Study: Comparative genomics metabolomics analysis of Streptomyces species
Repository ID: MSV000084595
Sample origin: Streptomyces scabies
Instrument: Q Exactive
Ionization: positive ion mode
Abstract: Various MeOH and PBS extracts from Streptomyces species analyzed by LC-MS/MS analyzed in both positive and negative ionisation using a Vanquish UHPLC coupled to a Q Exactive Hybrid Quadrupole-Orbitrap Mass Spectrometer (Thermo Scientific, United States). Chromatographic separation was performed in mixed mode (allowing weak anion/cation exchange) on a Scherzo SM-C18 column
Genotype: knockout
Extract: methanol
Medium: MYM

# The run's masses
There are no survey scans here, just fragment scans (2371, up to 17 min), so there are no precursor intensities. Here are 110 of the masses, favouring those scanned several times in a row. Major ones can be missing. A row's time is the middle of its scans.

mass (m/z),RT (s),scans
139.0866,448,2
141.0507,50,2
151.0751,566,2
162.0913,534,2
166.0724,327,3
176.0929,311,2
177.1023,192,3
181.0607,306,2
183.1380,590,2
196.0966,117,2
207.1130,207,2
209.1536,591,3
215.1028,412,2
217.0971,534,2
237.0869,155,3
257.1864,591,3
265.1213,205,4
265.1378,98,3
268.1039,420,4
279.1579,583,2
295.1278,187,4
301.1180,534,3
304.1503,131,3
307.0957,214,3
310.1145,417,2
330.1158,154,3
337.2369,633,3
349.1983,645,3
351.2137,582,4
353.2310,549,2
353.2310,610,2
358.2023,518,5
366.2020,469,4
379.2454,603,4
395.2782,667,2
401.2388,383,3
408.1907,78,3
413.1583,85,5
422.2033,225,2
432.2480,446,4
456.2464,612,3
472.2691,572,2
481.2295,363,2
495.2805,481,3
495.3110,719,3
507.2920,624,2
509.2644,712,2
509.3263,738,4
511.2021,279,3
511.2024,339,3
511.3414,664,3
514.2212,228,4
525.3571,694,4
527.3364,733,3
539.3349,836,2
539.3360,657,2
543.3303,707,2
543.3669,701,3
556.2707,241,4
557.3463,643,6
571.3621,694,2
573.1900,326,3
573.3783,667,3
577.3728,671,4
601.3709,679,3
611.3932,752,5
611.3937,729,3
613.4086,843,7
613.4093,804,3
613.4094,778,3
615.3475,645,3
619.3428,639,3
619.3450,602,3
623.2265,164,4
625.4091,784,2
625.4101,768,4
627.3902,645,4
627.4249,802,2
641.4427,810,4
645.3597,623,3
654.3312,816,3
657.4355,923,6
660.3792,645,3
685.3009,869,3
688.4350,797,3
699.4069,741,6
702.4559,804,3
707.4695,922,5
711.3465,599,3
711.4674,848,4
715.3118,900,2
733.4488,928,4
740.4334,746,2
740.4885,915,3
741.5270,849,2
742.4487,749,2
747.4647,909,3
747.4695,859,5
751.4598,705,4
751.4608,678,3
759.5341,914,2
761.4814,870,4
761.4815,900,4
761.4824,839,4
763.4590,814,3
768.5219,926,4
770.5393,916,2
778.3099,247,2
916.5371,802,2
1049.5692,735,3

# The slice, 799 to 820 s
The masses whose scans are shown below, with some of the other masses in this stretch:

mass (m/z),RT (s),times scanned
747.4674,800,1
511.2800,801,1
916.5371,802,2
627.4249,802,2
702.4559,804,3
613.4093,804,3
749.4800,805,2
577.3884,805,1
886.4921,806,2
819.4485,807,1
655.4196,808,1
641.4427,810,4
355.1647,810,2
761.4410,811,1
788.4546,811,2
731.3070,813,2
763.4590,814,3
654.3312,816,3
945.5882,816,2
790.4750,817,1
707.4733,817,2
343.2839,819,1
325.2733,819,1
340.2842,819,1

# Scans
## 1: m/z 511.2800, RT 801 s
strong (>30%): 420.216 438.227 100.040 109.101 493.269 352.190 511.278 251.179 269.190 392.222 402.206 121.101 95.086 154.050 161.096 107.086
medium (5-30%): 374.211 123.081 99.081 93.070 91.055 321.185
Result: Likely formula C29H38N2O6 ([M+H]+, ion C29H39N2O6+).
Peak formulas, by exact mass:
  511.278: C29H39N2O6+ (precursor)
  493.269: C29H37N2O5+ (loss of H2O)
  438.227: C26H32NO5+ (loss of C3H7NO)
  420.216: C26H30NO4+ (loss of C3H9NO2)
  402.206: C26H28NO3+
  392.222: C25H30NO3+
  374.211: C25H28NO2+
  352.190: C22H26NO3+
  321.185: C22H25O2+
  269.190: C19H25O+
  251.179: C19H23+
  161.096: C11H13O+
  154.050: C7H8NO3+
  123.081: C8H11O+
  121.101: C9H13+
  109.101: C8H13+
  107.086: C8H11+
  100.040: C4H6NO2+
  99.081: C6H11O+
  95.086: C7H11+
  93.070: C7H9+
  91.055: C7H7+
Candidates for C29H38N2O6 [M+H]+, with the chance of each:
  Maltophilin, CCC1CC2CC3C4CC=CC(=O)NCCC(O)C5NC(=O)C(=C(O)C=CC4CC(=O)C3C2C1C)C5=O 0.10
  not listed 0.90

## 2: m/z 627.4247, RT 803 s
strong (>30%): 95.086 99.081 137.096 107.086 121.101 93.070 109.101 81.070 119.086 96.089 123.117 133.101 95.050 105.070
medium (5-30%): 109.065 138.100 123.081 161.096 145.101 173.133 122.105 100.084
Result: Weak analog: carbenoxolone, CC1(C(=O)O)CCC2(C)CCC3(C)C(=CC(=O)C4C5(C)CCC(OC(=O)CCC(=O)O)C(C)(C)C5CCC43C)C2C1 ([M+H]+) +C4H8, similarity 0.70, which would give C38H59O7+. Candidate ion formulas, none certain: C38H59O7+, score 0.68. The first would be C38H58O7 as [M+H]+. Under C38H59O7+: fragments: 173.133 C13H17+, 161.096 C11H13O+, 145.101 C11H13+, 137.096 C9H13O+, 133.101 C10H13+, 123.117 C9H15+, 123.081 C8H11O+, 121.101 C9H13+, 119.086 C9H11+, 109.101 C8H13+, 109.065 C7H9O+, 107.086 C8H11+, 105.070 C8H9+, 99.081 C6H11O+, 95.086 C7H11+, 95.050 C6H7O+, 93.070 C7H9+, 81.070 C6H9+.

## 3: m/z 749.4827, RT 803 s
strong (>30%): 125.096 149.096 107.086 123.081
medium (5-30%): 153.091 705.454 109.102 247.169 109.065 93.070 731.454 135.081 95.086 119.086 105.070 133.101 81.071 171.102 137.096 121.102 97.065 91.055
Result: Composition C42H69O11+; not identified further.
Peak formulas, by exact mass:
  247.169: C16H23O2+
  171.102: C9H15O3+
  153.091: C9H13O2+
  149.096: C10H13O+
  137.096: C9H13O+
  135.081: C9H11O+
  133.101: C10H13+
  125.096: C8H13O+
  123.081: C8H11O+
  121.102: C9H13+
  119.086: C9H11+
  109.102: C8H13+
  109.065: C7H9O+
  107.086: C8H11+
  105.070: C8H9+
  97.065: C6H9O+
  95.086: C7H11+
  93.070: C7H9+
  91.055: C7H7+
  81.071: C6H9+

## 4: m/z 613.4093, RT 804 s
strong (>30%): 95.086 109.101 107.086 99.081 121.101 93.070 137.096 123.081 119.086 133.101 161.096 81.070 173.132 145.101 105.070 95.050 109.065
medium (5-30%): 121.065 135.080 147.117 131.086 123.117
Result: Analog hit: carbenoxolone | CC1(C(=O)O)CCC2(C)CCC3(C)C(=CC(=O)C4C5(C)CCC(OC(=O)CCC(=O)O)C(C)(C)C5CCC43C)C2C1 | [M+H]+ | delta +42.0470 | +C3H6. (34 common, 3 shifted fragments) So [M+H]+ of C37H56O7. Treat the relationship as a lead only.
Peak formulas, by exact mass:
  173.132: C13H17+
  161.096: C11H13O+
  147.117: C11H15+
  145.101: C11H13+
  137.096: C9H13O+
  135.080: C9H11O+
  133.101: C10H13+
  131.086: C10H11+
  123.117: C9H15+
  123.081: C8H11O+
  121.101: C9H13+
  121.065: C8H9O+
  119.086: C9H11+
  109.101: C8H13+
  109.065: C7H9O+
  107.086: C8H11+
  105.070: C8H9+
  95.086: C7H11+
  95.050: C6H7O+
  93.070: C7H9+
  81.070: C6H9+

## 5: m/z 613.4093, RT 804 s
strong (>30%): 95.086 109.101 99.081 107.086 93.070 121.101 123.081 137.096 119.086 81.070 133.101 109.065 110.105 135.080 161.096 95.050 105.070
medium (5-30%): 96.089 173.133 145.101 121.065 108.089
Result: Composition C37H57O7+; not identified further.
Peak formulas, by exact mass:
  173.133: C13H17+
  161.096: C11H13O+
  145.101: C11H13+
  137.096: C9H13O+
  135.080: C9H11O+
  133.101: C10H13+
  123.081: C8H11O+
  121.101: C9H13+
  121.065: C8H9O+
  119.086: C9H11+
  109.101: C8H13+
  109.065: C7H9O+
  107.086: C8H11+
  105.070: C8H9+
  99.081: C6H11O+
  95.086: C7H11+
  95.050: C6H7O+
  93.070: C7H9+
  81.070: C6H9+

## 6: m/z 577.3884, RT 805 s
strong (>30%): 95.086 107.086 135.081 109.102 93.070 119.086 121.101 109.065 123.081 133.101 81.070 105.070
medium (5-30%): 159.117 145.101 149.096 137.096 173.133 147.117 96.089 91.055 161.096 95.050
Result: Elutes with scan 4, and together they fit one molecule, C37H56O7, as [M+H]+ there and [M+H-2H2O]+ here. So this ion is probably C37H53O5+.
Peak formulas, by exact mass:
  173.133: C13H17+
  161.096: C11H13O+
  159.117: C12H15+
  149.096: C10H13O+
  147.117: C11H15+
  145.101: C11H13+
  135.081: C9H11O+
  133.101: C10H13+
  121.101: C9H13+
  119.086: C9H11+
  109.102: C8H13+
  109.065: C7H9O+
  107.086: C8H11+
  105.070: C8H9+
  95.086: C7H11+
  95.050: C6H7O+
  93.070: C7H9+
  91.055: C7H7+
  81.070: C6H9+

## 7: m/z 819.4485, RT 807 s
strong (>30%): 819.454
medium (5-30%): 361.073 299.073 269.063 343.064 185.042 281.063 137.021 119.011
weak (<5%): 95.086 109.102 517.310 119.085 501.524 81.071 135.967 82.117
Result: Likely formula C42H68O14 ([M+Na]+, ion C42H68NaO14+).
Peak formulas, by exact mass:
  819.454: C42H68NaO14+ (precursor)
  361.073: C12H18NaO11+
  343.064: C12H16NaO10+
  299.073: C11H16NaO8+
  281.063: C11H14NaO7+
  269.063: C10H14NaO7+
  185.042: C6H10NaO5+
  137.021: C5H6NaO3+
  119.085: C9H11+
  119.011: C5H4NaO2+
  109.102: C8H13+
  95.086: C7H11+
  81.071: C6H9+
Candidates for C42H68O14 [M+Na]+, with the chance of each:
  Soyasaponin III, CC1(C)CC(O)C2(C)CCC3(C)C(=CCC4C5(C)CCC(OC6OC(C(=O)O)C(O)C(O)C6OC6OC(CO)C(O)C(O)C6O)C(C)(CO)C5CCC43C)C2C1 0.47
  CC1(C)CCC2(CO)C(O)CC3(C)C(=CCC4C5(C)CCC(OC6OC(C(=O)O)C(O)C(O)C6OC6OC(CO)C(O)C(O)C6O)C(C)(C)C5CCC43C)C2C1 0.05
  CC1(C)CCC2(C(=O)O)CCC3(C)C(CCC4C5(C)CCCC(C)(OC6OC(C(=O)O)C(O)C(O)C6OC6OC(CO)C(O)C(O)C6O)C5CCC43C)C2(C)C1 0.04
  not listed 0.44

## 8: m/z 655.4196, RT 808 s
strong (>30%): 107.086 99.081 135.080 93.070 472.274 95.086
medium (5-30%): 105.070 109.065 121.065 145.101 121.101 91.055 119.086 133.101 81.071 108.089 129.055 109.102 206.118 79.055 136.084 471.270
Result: Tentative composition C37H60NaO8+. A better scan would help confirm this.
Peak formulas, by exact mass:
  145.101: C11H13+
  135.080: C9H11O+
  133.101: C10H13+
  129.055: C6H9O3+
  121.101: C9H13+
  121.065: C8H9O+
  119.086: C9H11+
  109.102: C8H13+
  109.065: C7H9O+
  107.086: C8H11+
  105.070: C8H9+
  99.081: C6H11O+
  95.086: C7H11+
  93.070: C7H9+
  91.055: C7H7+
  81.071: C6H9+
  79.055: C6H7+

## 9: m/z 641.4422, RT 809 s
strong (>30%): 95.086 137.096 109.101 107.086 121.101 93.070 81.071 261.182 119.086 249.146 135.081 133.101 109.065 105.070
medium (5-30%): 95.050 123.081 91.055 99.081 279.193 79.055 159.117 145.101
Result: By mass alone: 159.117 C12H15+, 145.101 C11H13+, 137.096 C9H13O+, 135.081 C9H11O+, 133.101 C10H13+, 123.081 C8H11O+, 121.101 C9H13+, 119.086 C9H11+, 109.101 C8H13+, 109.065 C7H9O+, 107.086 C8H11+, 105.070 C8H9+, 99.081 C6H11O+, 95.086 C7H11+, 95.050 C6H7O+, 93.070 C7H9+, 91.055 C7H7+, 81.071 C6H9+, 79.055 C6H7+.

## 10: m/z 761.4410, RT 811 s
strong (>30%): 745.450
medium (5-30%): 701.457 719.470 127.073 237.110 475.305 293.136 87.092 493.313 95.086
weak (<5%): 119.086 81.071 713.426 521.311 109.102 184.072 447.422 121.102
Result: Tentative composition C40H66NaO12+. This ion alone may not settle the call.

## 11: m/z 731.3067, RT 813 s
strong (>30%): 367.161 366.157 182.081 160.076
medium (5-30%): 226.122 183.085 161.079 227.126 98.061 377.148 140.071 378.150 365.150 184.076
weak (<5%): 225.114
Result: Possibly a dimer of the ion at 366.157. By mass alone: 140.071 C7H10NO2+, 98.061 C5H8NO+.

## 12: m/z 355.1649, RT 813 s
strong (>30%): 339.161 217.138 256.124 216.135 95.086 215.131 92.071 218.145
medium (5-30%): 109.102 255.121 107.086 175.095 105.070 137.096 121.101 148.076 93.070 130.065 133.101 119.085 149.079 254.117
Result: Composition C20H23N2O4+; not identified further. A better scan would help confirm this.

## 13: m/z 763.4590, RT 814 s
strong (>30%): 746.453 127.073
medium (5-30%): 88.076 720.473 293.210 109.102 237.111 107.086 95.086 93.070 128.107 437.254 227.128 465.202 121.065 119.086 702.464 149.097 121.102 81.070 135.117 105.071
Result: By mass alone: 149.097 C10H13O+, 135.117 C10H15+, 128.107 C7H14NO+, 121.102 C9H13+, 121.065 C8H9O+, 119.086 C9H11+, 109.102 C8H13+, 107.086 C8H11+, 105.071 C8H9+, 95.086 C7H11+, 93.070 C7H9+, 88.076 C4H10NO+, 81.070 C6H9+.

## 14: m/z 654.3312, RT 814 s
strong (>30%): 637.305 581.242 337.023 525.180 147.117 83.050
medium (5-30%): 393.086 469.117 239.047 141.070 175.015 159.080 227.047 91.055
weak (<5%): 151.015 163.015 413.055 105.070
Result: [M+NH4]+ of C33H50O8P2; best candidate, uncertain: CC(C)(C)c1ccc(OP2(=O)OCC3(CO2)COP(=O)(Oc2ccc(C(C)(C)C)cc2C(C)(C)C)OC3)c(C(C)(C)C)c1.
Peak formulas, by exact mass:
  637.305: C33H51O8P2+ (loss of NH3)
  581.242: C29H43O8P2+ (loss of C4H11N)
  525.180: C25H35O8P2+
  469.117: C21H27O8P2+
  393.086: C15H23O8P2+
  337.023: C11H15O8P2+
  239.047: C11H12O4P+
  227.047: C10H12O4P+
  175.015: C6H8O4P+
  159.080: C11H11O+
  151.015: C4H8O4P+
  147.117: C11H15+
  141.070: C11H9+
  91.055: C7H7+
  83.050: C5H7O+
Candidates for C33H50O8P2 [M+NH4]+, with the chance of each:
  CC(C)(C)c1ccc(OP2(=O)OCC3(CO2)COP(=O)(Oc2ccc(C(C)(C)C)cc2C(C)(C)C)OC3)c(C(C)(C)C)c1 0.65
  not listed 0.35

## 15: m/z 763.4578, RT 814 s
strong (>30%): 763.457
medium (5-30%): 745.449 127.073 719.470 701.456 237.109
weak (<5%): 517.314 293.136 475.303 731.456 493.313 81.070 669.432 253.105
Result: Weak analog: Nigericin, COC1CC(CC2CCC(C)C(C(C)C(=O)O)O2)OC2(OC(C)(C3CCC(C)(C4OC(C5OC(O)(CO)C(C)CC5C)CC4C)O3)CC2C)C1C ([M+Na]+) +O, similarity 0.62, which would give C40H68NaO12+. Losses from the precursor: H2O to 745.449, CO2 to 719.470.

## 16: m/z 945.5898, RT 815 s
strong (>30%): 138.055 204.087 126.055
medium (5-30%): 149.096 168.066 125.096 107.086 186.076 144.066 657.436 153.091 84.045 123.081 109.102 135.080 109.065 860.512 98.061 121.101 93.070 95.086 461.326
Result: Likely formula C48H81NO16 ([M+NH4]+, ion C48H85N2O16+). Likely class: Organooxygen compounds.
Peak formulas, by exact mass:
  657.436: C34H61N2O10+
  461.326: C28H45O5+
  204.087: C8H14NO5+
  186.076: C8H12NO4+
  168.066: C8H10NO3+
  153.091: C9H13O2+
  149.096: C10H13O+
  144.066: C6H10NO3+
  138.055: C7H8NO2+
  135.080: C9H11O+
  126.055: C6H8NO2+
  125.096: C8H13O+
  123.081: C8H11O+
  121.101: C9H13+
  109.102: C8H13+
  109.065: C7H9O+
  107.086: C8H11+
  98.061: C5H8NO+
  95.086: C7H11+
  93.070: C7H9+
  84.045: C4H6NO+

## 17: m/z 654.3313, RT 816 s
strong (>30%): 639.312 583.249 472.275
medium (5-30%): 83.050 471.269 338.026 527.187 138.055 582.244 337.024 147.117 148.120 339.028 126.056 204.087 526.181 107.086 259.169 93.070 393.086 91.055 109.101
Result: Tentative composition C33H54NO8P2+. A better scan would help confirm this.
Peak formulas, by exact mass:
  639.312: C32H51NO8P2+•
  583.249: C28H43NO8P2+•
  472.275: C24H44NO4P2+
  393.086: C15H23O8P2+
  338.026: C18H12O3P2+•
  337.024: C11H15O8P2+
  259.169: C17H23O2+
  204.087: C8H14NO5+
  147.117: C11H15+
  109.101: C8H13+
  107.086: C8H11+
  93.070: C7H9+
  91.055: C7H7+
  83.050: C5H7O+

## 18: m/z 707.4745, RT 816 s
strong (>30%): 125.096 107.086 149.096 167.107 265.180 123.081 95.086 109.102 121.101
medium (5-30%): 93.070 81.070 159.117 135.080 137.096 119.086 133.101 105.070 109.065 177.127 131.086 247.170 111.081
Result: Composition C40H67O10+; not identified further.
Peak formulas, by exact mass:
  265.180: C16H25O3+
  247.170: C16H23O2+
  177.127: C12H17O+
  167.107: C10H15O2+
  159.117: C12H15+
  149.096: C10H13O+
  137.096: C9H13O+
  135.080: C9H11O+
  133.101: C10H13+
  131.086: C10H11+
  125.096: C8H13O+
  123.081: C8H11O+
  121.101: C9H13+
  119.086: C9H11+
  111.081: C7H11O+
  109.102: C8H13+
  109.065: C7H9O+
  107.086: C8H11+
  105.070: C8H9+
  95.086: C7H11+
  93.070: C7H9+
  81.070: C6H9+

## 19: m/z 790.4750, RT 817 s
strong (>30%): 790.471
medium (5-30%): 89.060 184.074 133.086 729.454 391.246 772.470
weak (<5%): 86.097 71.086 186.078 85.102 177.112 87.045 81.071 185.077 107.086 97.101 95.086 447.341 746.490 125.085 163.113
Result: By mass alone: 133.086 C6H13O3+, 107.086 C8H11+, 97.101 C7H13+, 95.086 C7H11+, 89.060 C4H9O2+, 87.045 C4H7O2+, 85.102 C6H13+, 81.071 C6H9+.

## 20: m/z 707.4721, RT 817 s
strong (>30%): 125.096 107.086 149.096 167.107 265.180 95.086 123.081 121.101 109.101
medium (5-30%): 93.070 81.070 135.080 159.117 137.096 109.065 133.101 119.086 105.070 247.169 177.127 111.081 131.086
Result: Composition C40H67O10+; not identified further.
Peak formulas, by exact mass:
  265.180: C16H25O3+
  247.169: C16H23O2+
  177.127: C12H17O+
  167.107: C10H15O2+
  159.117: C12H15+
  149.096: C10H13O+
  137.096: C9H13O+
  135.080: C9H11O+
  133.101: C10H13+
  131.086: C10H11+
  125.096: C8H13O+
  123.081: C8H11O+
  121.101: C9H13+
  119.086: C9H11+
  111.081: C7H11O+
  109.101: C8H13+
  109.065: C7H9O+
  107.086: C8H11+
  105.070: C8H9+
  95.086: C7H11+
  93.070: C7H9+
  81.070: C6H9+

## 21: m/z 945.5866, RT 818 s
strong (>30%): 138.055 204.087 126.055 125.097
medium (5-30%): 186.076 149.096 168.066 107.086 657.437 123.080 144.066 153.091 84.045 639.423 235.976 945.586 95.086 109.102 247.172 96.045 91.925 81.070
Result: Likely formula C48H81NO16 ([M+NH4]+, ion C48H85N2O16+).
Peak formulas, by exact mass:
  945.586: C48H85N2O16+ (precursor)
  639.423: C34H59N2O9+
  204.087: C8H14NO5+
  186.076: C8H12NO4+
  168.066: C8H10NO3+
  153.091: C9H13O2+
  149.096: C10H13O+
  144.066: C6H10NO3+
  138.055: C7H8NO2+
  126.055: C6H8NO2+
  125.097: C8H13O+
  123.080: C8H11O+
  109.102: C8H13+
  107.086: C8H11+
  96.045: C5H6NO+
  95.086: C7H11+
  84.045: C4H6NO+
  81.070: C6H9+

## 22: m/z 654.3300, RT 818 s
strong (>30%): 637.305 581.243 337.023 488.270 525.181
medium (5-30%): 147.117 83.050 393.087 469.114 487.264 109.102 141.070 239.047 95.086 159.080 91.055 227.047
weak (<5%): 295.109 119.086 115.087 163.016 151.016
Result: Tentative composition C33H54NO8P2+.
Peak formulas, by exact mass:
  637.305: C33H51O8P2+ (loss of NH3)
  581.243: C29H43O8P2+ (loss of C4H11N)
  525.181: C25H35O8P2+
  393.087: C15H23O8P2+
  337.023: C11H15O8P2+
  295.109: C15H20O4P+
  239.047: C11H12O4P+
  227.047: C10H12O4P+
  163.016: C5H8O4P+
  159.080: C11H11O+
  147.117: C11H15+
  141.070: C11H9+
  119.086: C9H11+
  109.102: C8H13+
  95.086: C7H11+
  91.055: C7H7+
  83.050: C5H7O+

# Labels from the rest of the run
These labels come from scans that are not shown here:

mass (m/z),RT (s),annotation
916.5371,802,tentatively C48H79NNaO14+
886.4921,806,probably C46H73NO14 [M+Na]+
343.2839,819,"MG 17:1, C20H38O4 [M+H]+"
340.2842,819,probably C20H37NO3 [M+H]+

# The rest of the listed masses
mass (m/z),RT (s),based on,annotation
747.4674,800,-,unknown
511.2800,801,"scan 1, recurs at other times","probably C29H38N2O6 [M+H]+ (perhaps background, or a peak's tail)"
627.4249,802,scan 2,unknown
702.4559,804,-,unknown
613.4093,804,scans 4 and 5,probably C37H56O7 [M+H]+
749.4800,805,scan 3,C42H69O11+
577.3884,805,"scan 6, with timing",probably [M+H-2H2O]+ of the molecule that gives 613.4093 (C37H56O7)
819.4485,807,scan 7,probably C42H68O14 [M+Na]+
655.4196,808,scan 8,tentatively C37H60NaO8+
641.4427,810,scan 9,unknown
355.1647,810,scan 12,probably C20H23N2O4+
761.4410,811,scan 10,tentatively C40H66NaO12+
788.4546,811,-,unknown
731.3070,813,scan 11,unknown
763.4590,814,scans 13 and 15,unknown
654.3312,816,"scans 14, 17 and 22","tentatively CC(C)(C)c1ccc(OP2(=O)OCC3(CO2)COP(=O)(Oc2ccc(C(C)(C)C)cc2C(C)(C)C)OC3)c(C(C)(C)C)c1, C33H50O8P2 [M+NH4]+, usually a lab contaminant"
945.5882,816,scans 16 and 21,probably C48H81NO16 [M+NH4]+
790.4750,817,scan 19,unknown
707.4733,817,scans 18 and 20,C40H67O10+
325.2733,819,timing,probably [M+H-H2O]+ of the molecule that gives 343.2839 (MG 17:1)

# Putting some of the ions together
- At 804 s, 2 masses probably come from one molecule, C37H56O7: 613.4093 [M+H]+ and 577.3884 [M+H-2H2O]+.
- At 819 s, 2 masses probably come from one molecule, MG 17:1 (C20H38O4): 343.2839 [M+H]+ and 325.2733 [M+H-H2O]+.